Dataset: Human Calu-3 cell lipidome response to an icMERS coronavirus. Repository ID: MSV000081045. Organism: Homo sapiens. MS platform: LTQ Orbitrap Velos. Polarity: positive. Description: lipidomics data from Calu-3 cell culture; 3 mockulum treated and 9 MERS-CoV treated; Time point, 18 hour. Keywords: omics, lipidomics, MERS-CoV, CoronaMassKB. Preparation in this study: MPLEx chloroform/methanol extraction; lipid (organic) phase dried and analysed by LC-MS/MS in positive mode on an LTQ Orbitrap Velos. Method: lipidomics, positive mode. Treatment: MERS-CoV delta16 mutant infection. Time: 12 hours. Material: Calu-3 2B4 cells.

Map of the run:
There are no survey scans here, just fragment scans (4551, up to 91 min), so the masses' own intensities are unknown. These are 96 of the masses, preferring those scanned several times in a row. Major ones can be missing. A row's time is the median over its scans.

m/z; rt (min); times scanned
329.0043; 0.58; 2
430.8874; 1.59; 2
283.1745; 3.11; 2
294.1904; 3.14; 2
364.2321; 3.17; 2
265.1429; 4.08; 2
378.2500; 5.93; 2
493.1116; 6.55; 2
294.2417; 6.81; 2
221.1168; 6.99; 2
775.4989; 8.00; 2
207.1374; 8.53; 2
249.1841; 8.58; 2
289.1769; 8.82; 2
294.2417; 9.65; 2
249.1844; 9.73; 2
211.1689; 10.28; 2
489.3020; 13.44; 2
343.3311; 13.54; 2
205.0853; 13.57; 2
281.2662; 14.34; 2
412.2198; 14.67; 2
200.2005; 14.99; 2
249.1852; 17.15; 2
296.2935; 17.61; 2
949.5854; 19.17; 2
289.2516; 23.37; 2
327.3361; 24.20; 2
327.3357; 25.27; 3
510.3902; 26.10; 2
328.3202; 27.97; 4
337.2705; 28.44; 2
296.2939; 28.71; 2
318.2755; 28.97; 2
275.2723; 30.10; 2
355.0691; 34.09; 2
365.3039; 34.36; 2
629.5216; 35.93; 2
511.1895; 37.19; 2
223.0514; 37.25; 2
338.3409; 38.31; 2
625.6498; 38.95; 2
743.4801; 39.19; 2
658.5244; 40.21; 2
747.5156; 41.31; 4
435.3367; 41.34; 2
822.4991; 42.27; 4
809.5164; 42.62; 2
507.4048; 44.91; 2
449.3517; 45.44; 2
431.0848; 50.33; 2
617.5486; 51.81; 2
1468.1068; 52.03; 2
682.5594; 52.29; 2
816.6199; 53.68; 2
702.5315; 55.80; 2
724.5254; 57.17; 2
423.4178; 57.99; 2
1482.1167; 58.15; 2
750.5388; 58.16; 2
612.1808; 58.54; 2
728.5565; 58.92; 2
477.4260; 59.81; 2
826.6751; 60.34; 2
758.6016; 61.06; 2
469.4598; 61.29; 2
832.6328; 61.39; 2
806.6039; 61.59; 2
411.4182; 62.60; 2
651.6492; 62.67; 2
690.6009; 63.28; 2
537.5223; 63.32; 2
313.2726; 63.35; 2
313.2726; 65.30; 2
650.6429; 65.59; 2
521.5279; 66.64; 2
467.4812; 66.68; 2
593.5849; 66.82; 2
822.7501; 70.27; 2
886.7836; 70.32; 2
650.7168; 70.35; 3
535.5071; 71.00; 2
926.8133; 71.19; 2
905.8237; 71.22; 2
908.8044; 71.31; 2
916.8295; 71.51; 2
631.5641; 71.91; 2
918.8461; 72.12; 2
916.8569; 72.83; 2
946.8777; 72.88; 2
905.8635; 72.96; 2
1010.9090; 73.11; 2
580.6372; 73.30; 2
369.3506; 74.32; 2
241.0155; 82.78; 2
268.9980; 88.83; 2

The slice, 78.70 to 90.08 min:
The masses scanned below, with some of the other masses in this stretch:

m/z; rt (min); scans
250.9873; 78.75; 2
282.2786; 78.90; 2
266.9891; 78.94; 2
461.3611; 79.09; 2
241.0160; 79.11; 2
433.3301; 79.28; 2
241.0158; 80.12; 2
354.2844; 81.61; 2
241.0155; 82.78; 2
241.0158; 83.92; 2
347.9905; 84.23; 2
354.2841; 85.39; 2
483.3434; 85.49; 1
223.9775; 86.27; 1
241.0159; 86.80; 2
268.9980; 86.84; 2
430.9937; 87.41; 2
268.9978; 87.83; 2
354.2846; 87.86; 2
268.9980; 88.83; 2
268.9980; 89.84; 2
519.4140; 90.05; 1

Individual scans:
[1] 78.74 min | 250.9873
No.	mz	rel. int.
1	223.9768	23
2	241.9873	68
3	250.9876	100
Likely inorganic or metal-containing ion.

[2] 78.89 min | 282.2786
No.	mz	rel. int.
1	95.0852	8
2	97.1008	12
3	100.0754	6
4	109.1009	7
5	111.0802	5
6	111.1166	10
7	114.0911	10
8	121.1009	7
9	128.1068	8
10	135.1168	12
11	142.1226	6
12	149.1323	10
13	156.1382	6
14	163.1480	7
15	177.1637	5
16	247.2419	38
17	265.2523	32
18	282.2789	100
Tentatively the lipid FA 18:1 amide (C18H35NO, [M+H]+).
Peak assignments: 282.2789 precursor; 265.2523 C18H33O+ loss of NH3; 247.2419 C18H31+ loss of H2O + NH3; 156.1382 C9H18NO+ loss of C9H18; 149.1323 C11H17+; 142.1226 C8H16NO+ loss of C10H20; 135.1168 C10H15+; 128.1068 C7H14NO+ loss of C11H22; 121.1009 C9H13+; 114.0911 C6H12NO+ loss of C12H24; 111.1166 C8H15+ loss of C10H21NO; 111.0802 C7H11O+ loss of C11H25N; 109.1009 C8H13+ loss of C10H23NO; 100.0754 C5H10NO+ loss of C13H26; 97.1008 C7H13+ loss of C11H23NO; 95.0852 C7H11+ loss of C11H25NO

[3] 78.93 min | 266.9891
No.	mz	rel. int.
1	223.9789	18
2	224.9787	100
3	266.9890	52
Likely inorganic or metal-containing ion.

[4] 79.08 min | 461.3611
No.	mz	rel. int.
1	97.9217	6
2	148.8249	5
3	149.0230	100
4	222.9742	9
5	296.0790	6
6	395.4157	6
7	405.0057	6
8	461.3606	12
Ion formula probably C29H49O4+. Likely class: Benzene and substituted derivatives.
Peak assignments: 461.3606 precursor; 149.0230 C8H5O3+
Chance of each structure for C29H48O4 [M+H]+: 1-O-decyl 2-O-undecyl benzene-1,2-dicarboxylate, CCCCCCCCCCCOC(=O)c1ccccc1C(=O)OCCCCCCCCCC (0.17); 1-O-decyl 2-O-(9-methyldecyl) benzene-1,2-dicarboxylate, CCCCCCCCCCOC(=O)c1ccccc1C(=O)OCCCCCCCCC(C)C (0.06); 1-O-hexadecyl 2-O-(3-methylbutyl) benzene-1,2-dicarboxylate, CCCCCCCCCCCCCCCCOC(=O)c1ccccc1C(=O)OCCC(C)C (0.04); CCCCCCCCCCCCCCOC(=O)c1ccccc1C(=O)OC(C)CCC(C)C (0.04); 2-O-(8-methylnonyl) 1-O-undecyl benzene-1,2-dicarboxylate, CCCCCCCCCCCOC(=O)c1ccccc1C(=O)OCCCCCCCC(C)C (0.04); not listed (0.65)

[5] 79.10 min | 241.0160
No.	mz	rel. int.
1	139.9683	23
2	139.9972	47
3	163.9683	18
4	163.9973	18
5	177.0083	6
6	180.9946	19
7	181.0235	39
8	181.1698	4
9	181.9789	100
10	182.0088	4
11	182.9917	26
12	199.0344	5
Probably not a sample metabolite as such: calcium adduct ion, CaC4H13N2O5S+.

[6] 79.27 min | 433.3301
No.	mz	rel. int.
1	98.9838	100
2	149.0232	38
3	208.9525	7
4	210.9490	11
Ion formula probably C27H45O4+. Much of the strong signal is not assigned to this ion.

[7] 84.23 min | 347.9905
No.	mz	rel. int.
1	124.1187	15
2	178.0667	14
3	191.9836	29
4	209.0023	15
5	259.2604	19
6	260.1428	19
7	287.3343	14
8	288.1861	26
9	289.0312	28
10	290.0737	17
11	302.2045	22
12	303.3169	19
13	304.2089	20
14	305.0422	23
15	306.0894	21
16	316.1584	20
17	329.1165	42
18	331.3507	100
Unknown.

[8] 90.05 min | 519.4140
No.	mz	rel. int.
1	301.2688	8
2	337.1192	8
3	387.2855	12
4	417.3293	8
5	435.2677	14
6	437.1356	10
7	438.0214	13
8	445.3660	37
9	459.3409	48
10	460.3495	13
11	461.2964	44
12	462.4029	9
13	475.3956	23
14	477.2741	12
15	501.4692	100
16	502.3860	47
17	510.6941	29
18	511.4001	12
Ion formula probably C31H55N2O4+.

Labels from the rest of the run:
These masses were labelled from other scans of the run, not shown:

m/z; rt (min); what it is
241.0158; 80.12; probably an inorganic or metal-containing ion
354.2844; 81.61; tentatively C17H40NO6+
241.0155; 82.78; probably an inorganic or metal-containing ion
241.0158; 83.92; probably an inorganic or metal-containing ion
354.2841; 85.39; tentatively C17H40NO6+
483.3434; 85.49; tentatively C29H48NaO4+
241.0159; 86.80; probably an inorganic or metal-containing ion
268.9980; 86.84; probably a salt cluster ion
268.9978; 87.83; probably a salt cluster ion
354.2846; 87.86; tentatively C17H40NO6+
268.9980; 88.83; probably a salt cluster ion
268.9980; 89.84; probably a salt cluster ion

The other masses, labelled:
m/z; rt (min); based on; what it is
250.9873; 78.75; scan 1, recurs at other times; probably an inorganic or metal-containing ion (perhaps background, or a peak's tail)
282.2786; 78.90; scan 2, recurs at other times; tentatively FA 18:1 amide, C18H35NO [M+H]+, usually a lab contaminant (perhaps background, or a peak's tail)
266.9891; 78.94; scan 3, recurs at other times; probably an inorganic or metal-containing ion (perhaps background, or a peak's tail)
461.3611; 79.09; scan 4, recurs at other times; tentatively C29H49O4+ (perhaps background, or a peak's tail)
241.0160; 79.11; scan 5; probably a calcium adduct ion
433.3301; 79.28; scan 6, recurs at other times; tentatively C27H45O4+ (the spectrum may be mixed) (perhaps background, or a peak's tail)
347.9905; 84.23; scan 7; unlabelled
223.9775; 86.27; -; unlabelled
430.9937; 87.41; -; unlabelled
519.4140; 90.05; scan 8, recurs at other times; tentatively C31H55N2O4+ (perhaps background, or a peak's tail)